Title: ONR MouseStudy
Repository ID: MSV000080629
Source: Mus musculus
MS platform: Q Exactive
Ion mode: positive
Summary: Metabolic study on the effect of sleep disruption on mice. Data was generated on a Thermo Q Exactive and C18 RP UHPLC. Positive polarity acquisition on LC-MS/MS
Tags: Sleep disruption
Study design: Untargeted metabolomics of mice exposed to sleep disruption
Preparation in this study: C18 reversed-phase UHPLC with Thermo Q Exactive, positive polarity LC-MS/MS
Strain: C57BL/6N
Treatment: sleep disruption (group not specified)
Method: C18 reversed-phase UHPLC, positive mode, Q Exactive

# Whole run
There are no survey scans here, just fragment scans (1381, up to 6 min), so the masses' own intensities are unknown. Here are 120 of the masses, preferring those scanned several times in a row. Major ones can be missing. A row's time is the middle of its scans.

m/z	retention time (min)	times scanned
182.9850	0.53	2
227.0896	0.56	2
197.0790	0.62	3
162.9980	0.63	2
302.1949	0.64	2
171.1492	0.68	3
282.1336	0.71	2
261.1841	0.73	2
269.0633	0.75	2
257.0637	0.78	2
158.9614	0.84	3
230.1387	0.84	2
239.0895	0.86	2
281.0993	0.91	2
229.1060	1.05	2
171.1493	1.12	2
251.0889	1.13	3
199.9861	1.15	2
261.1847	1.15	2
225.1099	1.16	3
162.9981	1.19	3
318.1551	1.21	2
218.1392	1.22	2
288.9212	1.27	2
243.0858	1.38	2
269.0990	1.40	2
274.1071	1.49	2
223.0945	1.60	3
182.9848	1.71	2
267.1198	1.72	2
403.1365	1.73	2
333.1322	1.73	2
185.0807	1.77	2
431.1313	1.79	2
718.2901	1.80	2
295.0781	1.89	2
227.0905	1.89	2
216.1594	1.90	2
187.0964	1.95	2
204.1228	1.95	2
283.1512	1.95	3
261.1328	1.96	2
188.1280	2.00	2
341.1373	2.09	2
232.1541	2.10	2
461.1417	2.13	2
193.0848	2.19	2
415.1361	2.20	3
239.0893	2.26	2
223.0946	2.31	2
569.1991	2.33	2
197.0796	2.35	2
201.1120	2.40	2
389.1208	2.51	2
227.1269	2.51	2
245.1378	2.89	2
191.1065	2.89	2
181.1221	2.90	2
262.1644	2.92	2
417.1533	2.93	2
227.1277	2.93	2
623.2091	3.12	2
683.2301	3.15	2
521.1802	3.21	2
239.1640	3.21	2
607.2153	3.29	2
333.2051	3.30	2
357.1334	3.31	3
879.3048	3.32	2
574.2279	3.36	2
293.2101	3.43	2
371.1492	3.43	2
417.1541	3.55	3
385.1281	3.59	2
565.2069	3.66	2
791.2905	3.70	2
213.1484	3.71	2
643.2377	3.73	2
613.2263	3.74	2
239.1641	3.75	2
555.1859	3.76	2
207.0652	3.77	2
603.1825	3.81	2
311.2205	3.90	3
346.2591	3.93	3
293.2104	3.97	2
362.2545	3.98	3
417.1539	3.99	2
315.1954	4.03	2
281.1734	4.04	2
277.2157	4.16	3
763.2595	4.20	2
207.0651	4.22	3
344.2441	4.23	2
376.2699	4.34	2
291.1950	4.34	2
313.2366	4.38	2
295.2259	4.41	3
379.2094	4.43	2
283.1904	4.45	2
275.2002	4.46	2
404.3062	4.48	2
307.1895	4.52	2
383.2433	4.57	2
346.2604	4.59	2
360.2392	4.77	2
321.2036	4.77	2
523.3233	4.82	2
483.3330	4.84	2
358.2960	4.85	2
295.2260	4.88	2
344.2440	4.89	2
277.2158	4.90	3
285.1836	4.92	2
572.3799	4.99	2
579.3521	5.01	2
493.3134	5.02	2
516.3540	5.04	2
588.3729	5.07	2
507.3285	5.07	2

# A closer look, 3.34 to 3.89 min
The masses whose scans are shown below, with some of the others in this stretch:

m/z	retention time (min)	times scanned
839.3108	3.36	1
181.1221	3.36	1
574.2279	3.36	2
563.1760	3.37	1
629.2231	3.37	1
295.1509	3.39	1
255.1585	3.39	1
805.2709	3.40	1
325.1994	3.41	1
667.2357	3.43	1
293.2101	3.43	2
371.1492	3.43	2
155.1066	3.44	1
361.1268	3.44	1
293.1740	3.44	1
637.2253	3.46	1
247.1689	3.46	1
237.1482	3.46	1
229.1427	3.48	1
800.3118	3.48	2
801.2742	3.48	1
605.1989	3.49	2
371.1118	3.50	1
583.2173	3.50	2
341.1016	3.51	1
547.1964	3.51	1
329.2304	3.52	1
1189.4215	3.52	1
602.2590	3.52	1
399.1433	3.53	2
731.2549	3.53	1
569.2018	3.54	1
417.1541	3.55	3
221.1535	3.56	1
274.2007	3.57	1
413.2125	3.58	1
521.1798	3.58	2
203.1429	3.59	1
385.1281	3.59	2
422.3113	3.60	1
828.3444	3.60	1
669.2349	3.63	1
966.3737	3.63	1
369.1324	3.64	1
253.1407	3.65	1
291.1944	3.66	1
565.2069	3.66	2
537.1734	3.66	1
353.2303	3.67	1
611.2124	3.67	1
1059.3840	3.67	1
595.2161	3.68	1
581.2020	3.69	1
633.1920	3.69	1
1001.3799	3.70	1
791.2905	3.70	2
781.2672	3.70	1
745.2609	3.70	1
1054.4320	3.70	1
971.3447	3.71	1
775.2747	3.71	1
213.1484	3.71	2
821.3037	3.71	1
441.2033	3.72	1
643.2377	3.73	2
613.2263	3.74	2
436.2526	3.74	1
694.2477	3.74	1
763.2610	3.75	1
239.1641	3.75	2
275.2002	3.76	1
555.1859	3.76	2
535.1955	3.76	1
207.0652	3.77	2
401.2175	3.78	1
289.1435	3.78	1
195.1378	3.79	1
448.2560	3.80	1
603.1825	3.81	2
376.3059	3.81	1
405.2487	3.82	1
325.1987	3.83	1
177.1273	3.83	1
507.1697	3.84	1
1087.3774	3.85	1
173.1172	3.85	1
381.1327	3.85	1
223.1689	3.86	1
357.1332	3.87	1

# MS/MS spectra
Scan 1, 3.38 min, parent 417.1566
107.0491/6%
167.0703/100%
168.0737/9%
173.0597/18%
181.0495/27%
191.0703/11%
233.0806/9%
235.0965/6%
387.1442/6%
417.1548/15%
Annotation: [M+H-H2O]+ of C22H26O9; best candidate, uncertain: Ciwujiatone, COc1cc(C(=O)C2COC(c3cc(OC)c(O)c(OC)c3)C2CO)cc(OC)c1O.
Possible structures for C22H26O9 [M+H-H2O]+ (probability):
  Ciwujiatone, COc1cc(C(=O)C2COC(c3cc(OC)c(O)c(OC)c3)C2CO)cc(OC)c1O (0.56)
  COc1cc(C2OCC3C2COC3(O)c2cc(OC)c(O)c(OC)c2)cc(OC)c1O (in silico) (0.03)
  none of these (0.41)
Peak assignments:
  107.0491 C7H7O+
  167.0703 C9H11O3+
  173.0597 C11H9O2+
  181.0495 C9H9O4+
  191.0703 C11H11O3+
  233.0806 C13H13O4+
  235.0965 C13H15O4+
  387.1442 C21H23O7+ (loss of CH2O)
  417.1548 C22H25O8+ precursor

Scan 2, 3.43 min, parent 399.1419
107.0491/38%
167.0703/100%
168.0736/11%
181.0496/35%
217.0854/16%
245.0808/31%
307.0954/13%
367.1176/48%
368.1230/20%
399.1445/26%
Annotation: Composition C22H23O7+; not identified further.
Possible structures (probability):
  COc1cc(C=C2C(=O)OCC2Cc2cc(OC)c(O)c(OC)c2)cc(OC)c1O as [M+H-H2O]+ (in silico) (0.08)
  Ciwujiatone, COc1cc(C(=O)C2COC(c3cc(OC)c(O)c(OC)c3)C2CO)cc(OC)c1O as [M+H-2H2O]+ (0.07)
  none of these (0.85)
Peak assignments:
  107.0491 C7H7O+
  167.0703 C9H11O3+
  181.0496 C9H9O4+
  217.0854 C13H13O3+
  245.0808 C14H13O4+
  307.0954 C19H15O4+ (loss of C3H8O3)
  367.1176 C21H19O6+ (loss of CH4O)
  399.1445 C22H23O7+ precursor

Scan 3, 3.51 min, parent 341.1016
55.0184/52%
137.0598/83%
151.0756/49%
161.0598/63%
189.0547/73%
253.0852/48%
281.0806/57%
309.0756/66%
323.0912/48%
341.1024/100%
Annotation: Composition C19H17O6+; not identified further.
Peak assignments:
  55.0184 C3H3O+
  137.0598 C8H9O2+
  151.0756 C9H11O2+
  161.0598 C10H9O2+
  189.0547 C11H9O3+
  253.0852 C16H13O3+ (loss of C3H4O3)
  281.0806 C17H13O4+ (loss of C2H4O2)
  309.0756 C18H13O5+ (loss of CH4O)
  323.0912 C19H15O5+ (loss of H2O)
  341.1024 C19H17O6+ precursor

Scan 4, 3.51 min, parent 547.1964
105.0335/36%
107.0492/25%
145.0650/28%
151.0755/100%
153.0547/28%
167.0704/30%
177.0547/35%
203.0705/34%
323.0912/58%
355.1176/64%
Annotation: Candidate ion formulas, none certain: C31H31O9+ 0.19.

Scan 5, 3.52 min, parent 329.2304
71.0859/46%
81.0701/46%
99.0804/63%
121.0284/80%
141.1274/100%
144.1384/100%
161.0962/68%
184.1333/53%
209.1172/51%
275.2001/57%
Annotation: Ion C18H33O5+, likely [M+H]+ of C18H32O5; structure open.
Peak assignments:
  71.0859 C5H11+
  81.0701 C6H9+
  99.0804 C6H11O+
  121.0284 C7H5O2+
  141.1274 C9H17O+
  161.0962 C11H13O+
  275.2001 C18H27O2+ (loss of 3 H2O)

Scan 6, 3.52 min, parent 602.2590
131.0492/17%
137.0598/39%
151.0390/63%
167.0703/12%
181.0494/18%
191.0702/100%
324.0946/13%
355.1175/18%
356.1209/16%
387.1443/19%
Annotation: [M+NH4]+ of C31H36O11; a weak lead is COc1ccc(C2OCC3C(c4cc(OC)c(OC(CO)C(O)c5ccc(O)c(OC)c5)c(OC)c4)OCC23)cc1O or something close to it. Likely class: Furanoid lignans.
Peak assignments:
  131.0492 C9H7O+
  137.0598 C8H9O2+
  151.0390 C8H7O3+
  167.0703 C9H11O3+
  181.0494 C9H9O4+
  191.0702 C11H11O3+
  324.0946 C11H18NO10+
  355.1175 C20H19O6+
  356.1209 C12H22NO11+
  387.1443 C21H23O7+

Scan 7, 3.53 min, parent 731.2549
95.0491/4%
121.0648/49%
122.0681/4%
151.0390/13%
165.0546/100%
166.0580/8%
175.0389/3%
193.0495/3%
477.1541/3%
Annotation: Ion formula probably C36H43O16+.
Peak assignments:
  121.0648 C8H9O+
  151.0390 C8H7O3+
  165.0546 C9H9O3+

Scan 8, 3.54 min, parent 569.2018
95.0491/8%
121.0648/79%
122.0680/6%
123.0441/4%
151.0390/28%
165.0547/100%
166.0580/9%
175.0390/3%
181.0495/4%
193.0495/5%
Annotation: Ion formula probably C30H33O11+.
Peak assignments:
  95.0491 C6H7O+
  121.0648 C8H9O+
  151.0390 C8H7O3+
  165.0547 C9H9O3+
  193.0495 C10H9O4+

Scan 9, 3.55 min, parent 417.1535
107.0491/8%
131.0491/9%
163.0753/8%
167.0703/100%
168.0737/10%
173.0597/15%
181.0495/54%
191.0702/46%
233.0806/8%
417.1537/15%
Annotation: Composition C22H25O8+; not identified further.
Peak assignments:
  107.0491 C7H7O+
  131.0491 C9H7O+
  163.0753 C10H11O2+
  167.0703 C9H11O3+
  173.0597 C11H9O2+
  181.0495 C9H9O4+
  191.0702 C11H11O3+
  233.0806 C13H13O4+
  417.1537 C22H25O8+ precursor

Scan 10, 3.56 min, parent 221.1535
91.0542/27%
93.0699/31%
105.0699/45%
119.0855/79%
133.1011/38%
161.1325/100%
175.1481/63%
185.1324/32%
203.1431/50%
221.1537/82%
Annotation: Composition C14H21O2+; not identified further.
Peak assignments:
  91.0542 C7H7+
  93.0699 C7H9+
  105.0699 C8H9+
  119.0855 C9H11+
  133.1011 C10H13+ (loss of C4H8O2)
  161.1325 C12H17+ (loss of C2H4O2)
  175.1481 C13H19+ (loss of CH2O2)
  185.1324 C14H17+ (loss of 2 H2O)
  203.1431 C14H19O+ (loss of H2O)
  221.1537 C14H21O2+ precursor

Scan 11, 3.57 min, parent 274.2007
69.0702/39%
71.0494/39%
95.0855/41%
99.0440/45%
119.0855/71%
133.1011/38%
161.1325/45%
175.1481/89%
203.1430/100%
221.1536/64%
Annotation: Ion C14H28NO4+, likely [M+NH4]+ of C14H24O4; structure open.
Peak assignments:
  69.0702 C5H9+
  71.0494 C4H7O+
  95.0855 C7H11+
  99.0440 C5H7O2+
  119.0855 C9H11+
  133.1011 C10H13+
  161.1325 C12H17+
  175.1481 C13H19+
  203.1430 C14H19O+
  221.1536 C14H21O2+ (loss of 2 H2O + NH3)

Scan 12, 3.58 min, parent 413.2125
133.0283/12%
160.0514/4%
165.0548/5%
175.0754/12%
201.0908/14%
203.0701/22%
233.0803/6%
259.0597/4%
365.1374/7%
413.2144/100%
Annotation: Ion C19H34NaO8+, likely [M+Na]+ of C19H34O8; structure open. This scan alone may not settle the call.
Peak assignments:
  133.0283 C8H5O2+
  160.0514 C10H8O2+•
  165.0548 C9H9O3+
  175.0754 C11H11O2+
  201.0908 C13H13O2+
  203.0701 C12H11O3+
  413.2144 C19H34NaO8+ precursor

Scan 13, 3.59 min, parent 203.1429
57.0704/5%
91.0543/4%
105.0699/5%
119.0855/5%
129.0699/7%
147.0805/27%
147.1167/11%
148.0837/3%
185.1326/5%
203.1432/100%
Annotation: Composition C14H19O+; not identified further.
Peak assignments:
  57.0704 C4H9+
  91.0543 C7H7+
  105.0699 C8H9+ (loss of C6H10O)
  119.0855 C9H11+ (loss of C5H8O)
  129.0699 C10H9+ (loss of C4H10O)
  147.0805 C10H11O+ (loss of C4H8)
  147.1167 C11H15+ (loss of C3H4O)
  185.1326 C14H17+ (loss of H2O)
  203.1432 C14H19O+ precursor

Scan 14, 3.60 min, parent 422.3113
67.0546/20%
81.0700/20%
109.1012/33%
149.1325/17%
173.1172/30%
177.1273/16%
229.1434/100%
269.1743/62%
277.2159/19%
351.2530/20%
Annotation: Likely the lipid MG 18:1;O3 (C21H40O7, [M+NH4]+).
Peak assignments:
  67.0546 C5H7+
  81.0700 C6H9+
  109.1012 C8H13+
  149.1325 C11H17+
  173.1172 C9H17O3+
  177.1273 C12H17O+
  229.1434 C12H21O4+
  277.2159 C18H29O2+
  351.2530 C21H35O4+

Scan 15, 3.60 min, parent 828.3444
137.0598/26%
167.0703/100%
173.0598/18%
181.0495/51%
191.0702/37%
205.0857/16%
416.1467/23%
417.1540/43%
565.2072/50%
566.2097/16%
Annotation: Ion C42H54NO16+, likely [M+NH4]+ of C42H50O16; structure open.
Possible structures for C42H50O16 [M+NH4]+ (probability):
  COc1cc(C(O)C(CO)Oc2ccc(C(O)C(CO)Oc3c(OC)cc(C4OCC5C(c6cc(OC)c(O)c(OC)c6)OCC45)cc3OC)cc2OC)ccc1O (0.20)
  COc1cc(C(O)C(CO)Oc2c(OC)cc(C3OCC4C(c5cc(OC)c(OC(CO)C(O)c6ccc(O)c(OC)c6)c(OC)c5)OCC34)cc2OC)ccc1O (0.07)
  Phyllostadimer A, COc1cc(C(O)C2COC(c3cc(OC)c(O)c(OC)c3)C(C3COC(C(O)c4ccc(O)c(OC)c4)COC3c3cc(OC)c(O)c(OC)c3)CO2)ccc1O (0.03)
  none of these (0.70)
Peak assignments:
  137.0598 C8H9O2+
  167.0703 C9H11O3+
  173.0598 C11H9O2+
  181.0495 C9H9O4+
  191.0702 C11H11O3+
  205.0857 C12H13O3+
  417.1540 C22H25O8+
  565.2072 C31H33O10+

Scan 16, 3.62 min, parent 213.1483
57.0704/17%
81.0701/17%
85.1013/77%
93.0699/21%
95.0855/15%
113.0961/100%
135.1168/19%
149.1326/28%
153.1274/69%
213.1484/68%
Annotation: Composition C12H21O3+; not identified further.
Peak assignments:
  57.0704 C4H9+
  81.0701 C6H9+
  85.1013 C6H13+
  93.0699 C7H9+
  95.0855 C7H11+
  113.0961 C7H13O+
  135.1168 C10H15+ (loss of C2H6O3)
  149.1326 C11H17+ (loss of CH2O2 + H2O)
  153.1274 C10H17O+ (loss of C2H4O2)
  213.1484 C12H21O3+ precursor

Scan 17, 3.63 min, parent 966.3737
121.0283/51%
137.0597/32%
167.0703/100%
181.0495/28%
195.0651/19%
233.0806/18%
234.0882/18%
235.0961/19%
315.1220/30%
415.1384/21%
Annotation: Ion formula probably C49H60NO19+.
Peak assignments:
  121.0283 C7H5O2+
  137.0597 C8H9O2+
  167.0703 C9H11O3+
  181.0495 C9H9O4+
  195.0651 C10H11O4+
  233.0806 C13H13O4+
  234.0882 C13H14O4+•
  235.0961 C13H15O4+
  315.1220 C18H19O5+
  415.1384 C22H23O8+

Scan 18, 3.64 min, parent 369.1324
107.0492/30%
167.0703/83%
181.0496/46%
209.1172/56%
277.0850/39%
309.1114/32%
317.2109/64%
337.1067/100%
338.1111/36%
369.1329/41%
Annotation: Ion formula probably C21H21O6+.
Possible structures for C21H22O7 [M+H-H2O]+ (probability):
  COc1cc(C2Oc3c(OC)cc(C=CC=O)cc3C2CO)cc(OC)c1O (0.20)
  none of these (0.80)
Peak assignments:
  107.0492 C7H7O+
  167.0703 C9H11O3+
  181.0496 C9H9O4+
  277.0850 C18H13O3+ (loss of C3H8O3)
  309.1114 C19H17O4+ (loss of C2H4O2)
  337.1067 C20H17O5+ (loss of CH4O)
  369.1329 C21H21O6+ precursor

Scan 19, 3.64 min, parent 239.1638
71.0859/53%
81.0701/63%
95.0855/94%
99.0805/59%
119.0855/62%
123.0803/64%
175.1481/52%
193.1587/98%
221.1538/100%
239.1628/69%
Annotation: Composition C14H23O3+; not identified further.
Peak assignments:
  71.0859 C5H11+
  81.0701 C6H9+
  95.0855 C7H11+
  99.0805 C6H11O+
  119.0855 C9H11+
  123.0803 C8H11O+
  175.1481 C13H19+ (loss of CH2O2 + H2O)
  193.1587 C13H21O+ (loss of CH2O2)
  221.1538 C14H21O2+ (loss of H2O)
  239.1628 C14H23O3+ precursor

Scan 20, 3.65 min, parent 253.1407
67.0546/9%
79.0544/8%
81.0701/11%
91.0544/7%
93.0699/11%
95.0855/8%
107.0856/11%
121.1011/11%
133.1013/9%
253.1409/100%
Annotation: Ion formula probably C12H22NaO4+.
Possible structures for C12H22O4 [M+Na]+ (probability):
  Dodecanedioic acid, O=C(O)CCCCCCCCCCC(=O)O (0.22)
  none of these (0.78)
Peak assignments:
  67.0546 C5H7+
  79.0544 C6H7+
  81.0701 C6H9+
  91.0544 C7H7+
  93.0699 C7H9+
  95.0855 C7H11+
  107.0856 C8H11+
  121.1011 C9H13+
  133.1013 C10H13+
  253.1409 C12H22NaO4+ precursor

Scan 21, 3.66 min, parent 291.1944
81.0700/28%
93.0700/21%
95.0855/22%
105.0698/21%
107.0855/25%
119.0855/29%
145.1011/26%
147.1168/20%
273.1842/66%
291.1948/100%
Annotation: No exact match. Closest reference: FA 18:2;O3 ([M+H-2H2O]+ 293.2111), shifted by -2.0157 (-H2). Ion formula C18H27O3+. Treat the relationship as a lead only.
Peak assignments:
  81.0700 C6H9+
  93.0700 C7H9+
  95.0855 C7H11+
  105.0698 C8H9+
  107.0855 C8H11+
  119.0855 C9H11+
  145.1011 C11H13+
  147.1168 C11H15+
  273.1842 C18H25O2+ (loss of H2O)
  291.1948 C18H27O3+ precursor

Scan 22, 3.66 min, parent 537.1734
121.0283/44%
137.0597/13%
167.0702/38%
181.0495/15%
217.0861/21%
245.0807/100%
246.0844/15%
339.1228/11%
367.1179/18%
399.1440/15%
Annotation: Ion C29H29O10+, likely [M+H]+ of C29H28O10; structure open. This scan alone may not settle the call.
Peak assignments:
  121.0283 C7H5O2+
  137.0597 C8H9O2+
  167.0702 C9H11O3+
  181.0495 C9H9O4+
  217.0861 C13H13O3+
  245.0807 C14H13O4+
  339.1228 C20H19O5+
  367.1179 C21H19O6+
  399.1440 C22H23O7+

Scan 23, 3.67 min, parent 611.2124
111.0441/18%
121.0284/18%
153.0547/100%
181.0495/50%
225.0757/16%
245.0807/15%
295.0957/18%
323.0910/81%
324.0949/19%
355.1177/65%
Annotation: Ion C32H35O12+, likely [M+H]+ of C32H34O12; structure open.
Possible structures for C32H34O12 [M+H]+ (probability):
  COc1cc(C(=O)C(CO)Oc2c(OC)cc(C3Oc4c(OC)cc(C=CC=O)cc4C3CO)cc2OC)cc(OC)c1O (in silico) (0.12)
  none of these (0.88)
Peak assignments:
  111.0441 C6H7O2+
  121.0284 C7H5O2+
  153.0547 C8H9O3+
  181.0495 C9H9O4+
  225.0757 C11H13O5+
  245.0807 C14H13O4+
  295.0957 C18H15O4+
  323.0910 C19H15O5+
  355.1177 C20H19O6+

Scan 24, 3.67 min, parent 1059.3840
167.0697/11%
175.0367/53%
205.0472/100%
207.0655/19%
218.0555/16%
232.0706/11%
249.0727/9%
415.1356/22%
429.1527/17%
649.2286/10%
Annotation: Ion formula probably C53H64NaO21+.
Peak assignments:
  167.0697 C9H11O3+
  175.0367 C8H8NaO3+
  205.0472 C9H10NaO4+
  207.0655 C11H11O4+
  218.0555 C10H11NaO4+•
  232.0706 C11H13NaO4+•
  249.0727 C11H14NaO5+

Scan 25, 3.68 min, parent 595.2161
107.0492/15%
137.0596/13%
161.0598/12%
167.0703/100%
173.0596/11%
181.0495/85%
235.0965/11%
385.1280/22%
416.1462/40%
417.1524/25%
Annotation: Ion formula probably C32H35O11+. This ion alone may not settle the call.
Peak assignments:
  107.0492 C7H7O+
  137.0596 C8H9O2+
  161.0598 C10H9O2+
  167.0703 C9H11O3+
  173.0596 C11H9O2+
  181.0495 C9H9O4+
  235.0965 C13H15O4+
  385.1280 C21H21O7+
  416.1462 C22H24O8+•
  417.1524 C22H25O8+

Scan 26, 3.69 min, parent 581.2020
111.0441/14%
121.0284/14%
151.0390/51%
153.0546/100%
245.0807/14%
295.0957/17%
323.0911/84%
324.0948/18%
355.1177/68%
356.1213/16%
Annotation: Ion formula probably C31H33O11+.
Peak assignments:
  111.0441 C6H7O2+
  121.0284 C7H5O2+
  151.0390 C8H7O3+
  153.0546 C8H9O3+
  245.0807 C14H13O4+
  295.0957 C18H15O4+
  323.0911 C19H15O5+
  355.1177 C20H19O6+

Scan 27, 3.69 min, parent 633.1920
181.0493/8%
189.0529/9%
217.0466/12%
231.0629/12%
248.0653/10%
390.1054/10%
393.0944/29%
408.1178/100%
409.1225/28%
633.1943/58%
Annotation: Elutes with scan 23, and together they fit one molecule, C32H34O12, as [M+H]+ there and [M+Na]+ here. That would make the ion C32H34NaO12+.
Peak assignments:
  181.0493 C9H9O4+
  189.0529 C9H10NaO3+
  217.0466 C10H10NaO4+
  231.0629 C11H12NaO4+
  248.0653 C11H13NaO5+•
  633.1943 C32H34NaO12+ precursor

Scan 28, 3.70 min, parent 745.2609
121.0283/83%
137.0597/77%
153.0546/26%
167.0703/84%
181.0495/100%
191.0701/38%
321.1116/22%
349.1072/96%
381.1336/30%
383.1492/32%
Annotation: Candidate ion formulas, none certain: C44H41O11+ 0.09.

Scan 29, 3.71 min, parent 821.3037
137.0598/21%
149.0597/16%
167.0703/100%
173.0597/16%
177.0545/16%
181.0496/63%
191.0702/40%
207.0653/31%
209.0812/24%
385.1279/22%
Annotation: Ion formula probably C43H49O16+.
Peak assignments:
  137.0598 C8H9O2+
  149.0597 C9H9O2+
  167.0703 C9H11O3+
  173.0597 C11H9O2+
  177.0545 C10H9O3+
  181.0496 C9H9O4+
  191.0702 C11H11O3+
  207.0653 C11H11O4+
  209.0812 C11H13O4+
  385.1279 C21H21O7+

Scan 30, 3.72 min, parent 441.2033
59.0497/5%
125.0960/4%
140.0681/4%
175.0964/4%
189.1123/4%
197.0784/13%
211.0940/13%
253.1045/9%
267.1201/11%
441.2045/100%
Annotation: Small ions: 59.0497 C3H7O+.

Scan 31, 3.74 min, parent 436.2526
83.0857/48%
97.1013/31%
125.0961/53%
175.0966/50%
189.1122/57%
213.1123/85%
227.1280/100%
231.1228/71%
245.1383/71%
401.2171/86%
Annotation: Ion formula probably C20H38NO9+.
Peak assignments:
  83.0857 C6H11+
  97.1013 C7H13+
  125.0961 C8H13O+
  175.0966 C8H15O4+
  189.1122 C9H17O4+
  213.1123 C11H17O4+
  227.1280 C12H19O4+
  231.1228 C11H19O5+
  245.1383 C12H21O5+
  401.2171 C20H33O8+ (loss of H2O + NH3)

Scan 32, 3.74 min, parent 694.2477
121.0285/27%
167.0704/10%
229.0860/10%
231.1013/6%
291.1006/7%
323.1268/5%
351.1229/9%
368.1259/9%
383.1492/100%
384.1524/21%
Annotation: Ion C36H40NO13+, likely [M+NH4]+ of C36H36O13; structure open.
Peak assignments:
  121.0285 C7H5O2+
  167.0704 C9H11O3+
  229.0860 C14H13O3+
  231.1013 C14H15O3+
  291.1006 C19H15O3+
  323.1268 C20H19O4+
  351.1229 C21H19O5+
  383.1492 C22H23O6+

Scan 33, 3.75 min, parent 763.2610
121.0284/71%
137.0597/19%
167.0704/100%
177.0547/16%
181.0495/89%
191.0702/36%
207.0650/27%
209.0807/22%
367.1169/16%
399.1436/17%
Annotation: Ion formula probably C40H43O15+. This ion alone may not settle the call.
Peak assignments:
  121.0284 C7H5O2+
  137.0597 C8H9O2+
  167.0704 C9H11O3+
  177.0547 C10H9O3+
  181.0495 C9H9O4+
  191.0702 C11H11O3+
  207.0650 C11H11O4+
  209.0807 C11H13O4+
  367.1169 C21H19O6+
  399.1436 C22H23O7+

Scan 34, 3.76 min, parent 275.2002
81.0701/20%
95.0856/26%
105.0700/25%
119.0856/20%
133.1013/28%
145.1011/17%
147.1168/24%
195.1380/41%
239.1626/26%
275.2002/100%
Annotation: Composition C18H27O2+; not identified further. May be an in-source fragment.
Peak assignments:
  81.0701 C6H9+
  95.0856 C7H11+
  105.0700 C8H9+
  119.0856 C9H11+
  133.1013 C10H13+
  145.1011 C11H13+
  147.1168 C11H15+
  195.1380 C12H19O2+ (loss of C6H8)
  275.2002 C18H27O2+ precursor

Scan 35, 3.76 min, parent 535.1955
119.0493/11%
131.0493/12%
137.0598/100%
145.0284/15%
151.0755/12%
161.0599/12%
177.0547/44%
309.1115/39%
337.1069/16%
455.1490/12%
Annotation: Ion C30H31O9+, likely [M+H]+ of C30H30O9; structure open.
Possible structures for C30H30O9 [M+H]+ (probability):
  COC(=O)C=Cc1ccc(OC(CO)C(Oc2ccc(C=CC(=O)OC)cc2)c2ccc(O)c(OC)c2)cc1 (0.17)
  none of these (0.83)
Peak assignments:
  119.0493 C8H7O+
  131.0493 C9H7O+
  137.0598 C8H9O2+
  145.0284 C9H5O2+
  151.0755 C9H11O2+
  161.0599 C10H9O2+
  177.0547 C10H9O3+
  309.1115 C19H17O4+
  337.1069 C20H17O5+
  455.1490 C28H23O6+

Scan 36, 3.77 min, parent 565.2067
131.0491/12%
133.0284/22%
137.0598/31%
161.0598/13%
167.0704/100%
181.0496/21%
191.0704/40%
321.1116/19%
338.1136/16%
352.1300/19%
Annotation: Composition C31H33O10+; not identified further.
Peak assignments:
  131.0491 C9H7O+
  133.0284 C8H5O2+
  137.0598 C8H9O2+
  161.0598 C10H9O2+
  167.0704 C9H11O3+
  181.0496 C9H9O4+
  191.0704 C11H11O3+
  321.1116 C20H17O4+
  338.1136 C20H18O5+•
  352.1300 C21H20O5+•

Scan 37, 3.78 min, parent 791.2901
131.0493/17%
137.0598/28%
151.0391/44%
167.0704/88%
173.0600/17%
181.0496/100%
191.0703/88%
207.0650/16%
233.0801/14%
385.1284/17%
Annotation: Ion formula probably C42H47O15+.
Peak assignments:
  131.0493 C9H7O+
  137.0598 C8H9O2+
  151.0391 C8H7O3+
  167.0704 C9H11O3+
  173.0600 C11H9O2+
  181.0496 C9H9O4+
  191.0703 C11H11O3+
  207.0650 C11H11O4+
  233.0801 C13H13O4+
  385.1284 C21H21O7+

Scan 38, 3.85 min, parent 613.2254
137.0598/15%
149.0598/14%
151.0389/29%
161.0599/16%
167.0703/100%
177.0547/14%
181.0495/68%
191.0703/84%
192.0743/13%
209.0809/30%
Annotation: Level 3: related to the [M+H]+ ion of HDPP-syringaresinol, COc1cc(C(=O)C(CO)Oc2c(OC)cc(C3OCC4C(c5cc(OC)c(O)c(OC)c5)OCC34)cc2OC)cc(OC)c1O, with -CH2O (-30.0106 Da). Ion C32H37O12+, neutral C32H36O12. The link is tentative.
Peak assignments:
  137.0598 C8H9O2+
  149.0598 C9H9O2+
  151.0389 C8H7O3+
  161.0599 C10H9O2+
  167.0703 C9H11O3+
  177.0547 C10H9O3+
  181.0495 C9H9O4+
  191.0703 C11H11O3+
  209.0809 C11H13O4+

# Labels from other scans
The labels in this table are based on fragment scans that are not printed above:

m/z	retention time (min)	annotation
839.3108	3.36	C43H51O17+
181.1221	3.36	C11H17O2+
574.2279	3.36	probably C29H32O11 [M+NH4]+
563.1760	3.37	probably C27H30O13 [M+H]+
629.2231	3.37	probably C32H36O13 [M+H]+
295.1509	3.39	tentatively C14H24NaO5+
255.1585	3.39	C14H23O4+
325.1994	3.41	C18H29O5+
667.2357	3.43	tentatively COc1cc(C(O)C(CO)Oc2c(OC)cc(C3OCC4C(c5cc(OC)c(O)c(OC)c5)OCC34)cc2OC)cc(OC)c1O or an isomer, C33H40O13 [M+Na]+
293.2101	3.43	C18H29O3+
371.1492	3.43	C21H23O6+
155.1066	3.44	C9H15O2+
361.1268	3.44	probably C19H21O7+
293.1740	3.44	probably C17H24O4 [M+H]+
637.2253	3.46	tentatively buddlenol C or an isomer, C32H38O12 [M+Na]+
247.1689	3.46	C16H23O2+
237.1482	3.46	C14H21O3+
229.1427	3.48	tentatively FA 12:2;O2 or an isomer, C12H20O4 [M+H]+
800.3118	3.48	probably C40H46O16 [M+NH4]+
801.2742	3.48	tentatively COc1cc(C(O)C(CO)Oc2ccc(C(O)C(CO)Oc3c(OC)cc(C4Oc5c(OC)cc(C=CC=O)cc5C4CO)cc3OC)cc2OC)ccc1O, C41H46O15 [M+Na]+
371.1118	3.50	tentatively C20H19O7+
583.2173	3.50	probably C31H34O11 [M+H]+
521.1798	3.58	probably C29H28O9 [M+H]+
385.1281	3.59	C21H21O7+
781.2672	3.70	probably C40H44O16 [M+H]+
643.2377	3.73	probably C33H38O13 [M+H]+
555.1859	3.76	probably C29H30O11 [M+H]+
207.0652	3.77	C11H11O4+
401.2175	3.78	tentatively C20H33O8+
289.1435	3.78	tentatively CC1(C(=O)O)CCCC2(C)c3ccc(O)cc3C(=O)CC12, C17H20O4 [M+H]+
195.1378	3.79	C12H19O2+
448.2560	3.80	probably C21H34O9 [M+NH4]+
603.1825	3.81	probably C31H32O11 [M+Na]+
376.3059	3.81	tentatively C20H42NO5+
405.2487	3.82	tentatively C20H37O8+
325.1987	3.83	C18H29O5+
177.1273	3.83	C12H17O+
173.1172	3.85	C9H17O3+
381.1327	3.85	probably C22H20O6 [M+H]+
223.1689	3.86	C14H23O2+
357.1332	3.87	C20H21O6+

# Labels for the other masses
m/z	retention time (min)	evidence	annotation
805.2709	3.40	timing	probably [M+Na]+ of the molecule that gives 800.3118 (C40H46O16)
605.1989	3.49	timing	probably [M+Na]+ of the molecule that gives 583.2173 (C31H34O11)
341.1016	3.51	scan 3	C19H17O6+
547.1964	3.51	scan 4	not assigned
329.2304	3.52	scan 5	probably C18H32O5 [M+H]+
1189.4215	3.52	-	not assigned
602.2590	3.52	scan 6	tentatively COc1ccc(C2OCC3C(c4cc(OC)c(OC(CO)C(O)c5ccc(O)c(OC)c5)c(OC)c4)OCC23)cc1O or an isomer, C31H36O11 [M+NH4]+
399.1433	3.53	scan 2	C22H23O7+
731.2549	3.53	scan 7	tentatively C36H43O16+
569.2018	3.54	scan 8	tentatively C30H33O11+
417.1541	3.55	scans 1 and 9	tentatively Ciwujiatone, C22H26O9 [M+H-H2O]+
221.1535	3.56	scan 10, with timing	probably [M+H-2H2O]+ of the molecule that gives 274.2007 (C14H24O4)
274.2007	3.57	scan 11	probably C14H24O4 [M+NH4]+
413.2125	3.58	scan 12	probably C19H34O8 [M+Na]+
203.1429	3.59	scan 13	C14H19O+
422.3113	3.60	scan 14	likely MG 18:1;O3, C21H40O7 [M+NH4]+
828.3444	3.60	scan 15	probably C42H50O16 [M+NH4]+
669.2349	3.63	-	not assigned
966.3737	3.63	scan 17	tentatively C49H60NO19+
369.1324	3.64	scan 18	tentatively C21H21O6+
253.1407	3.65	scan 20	tentatively C12H22NaO4+
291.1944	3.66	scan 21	C18H27O3+
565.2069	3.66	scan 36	C31H33O10+
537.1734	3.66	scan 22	probably C29H28O10 [M+H]+
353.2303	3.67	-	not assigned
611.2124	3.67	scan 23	probably C32H34O12 [M+H]+
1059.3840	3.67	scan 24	tentatively C53H64NaO21+
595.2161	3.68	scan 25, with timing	probably [M+H-H2O]+ of the molecule that gives 613.2263 (C32H36O12)
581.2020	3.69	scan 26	tentatively C31H33O11+
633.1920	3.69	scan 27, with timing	probably [M+Na]+ of the molecule that gives 611.2124 (C32H34O12)
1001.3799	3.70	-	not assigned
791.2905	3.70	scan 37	tentatively C42H47O15+
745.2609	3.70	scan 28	not assigned
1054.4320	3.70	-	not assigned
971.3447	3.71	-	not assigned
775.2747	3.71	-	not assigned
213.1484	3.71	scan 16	C12H21O3+
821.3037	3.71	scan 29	tentatively C43H49O16+
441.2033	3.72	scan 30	not assigned
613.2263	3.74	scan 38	probably C32H36O12 [M+H]+
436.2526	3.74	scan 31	tentatively C20H38NO9+
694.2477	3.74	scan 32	probably C36H36O13 [M+NH4]+
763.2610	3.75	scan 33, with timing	probably [M+H-H2O]+ of the molecule that gives 781.2672 (C40H44O16)
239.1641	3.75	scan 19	C14H23O3+
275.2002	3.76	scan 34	C18H27O2+
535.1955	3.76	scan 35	probably C30H30O9 [M+H]+
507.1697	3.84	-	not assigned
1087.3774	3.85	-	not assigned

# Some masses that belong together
- At 3.48 min, 2 masses probably come from one molecule, C40H46O16: 800.3118 [M+NH4]+ and 805.2709 [M+Na]+.
- At 3.50 min, 2 masses probably come from one molecule, C31H34O11: 583.2173 [M+H]+ and 605.1989 [M+Na]+.
- At 3.57 min, 2 masses probably come from one molecule, C14H24O4: 274.2007 [M+NH4]+ and 221.1535 [M+H-2H2O]+.
- At 3.67 min, 2 masses probably come from one molecule, C32H34O12: 611.2124 [M+H]+ and 633.1920 [M+Na]+.
- At 3.70 min, 2 masses probably come from one molecule, C40H44O16: 781.2672 [M+H]+ and 763.2610 [M+H-H2O]+.
- At 3.74 min, 2 masses probably come from one molecule, C32H36O12: 613.2263 [M+H]+ and 595.2161 [M+H-H2O]+.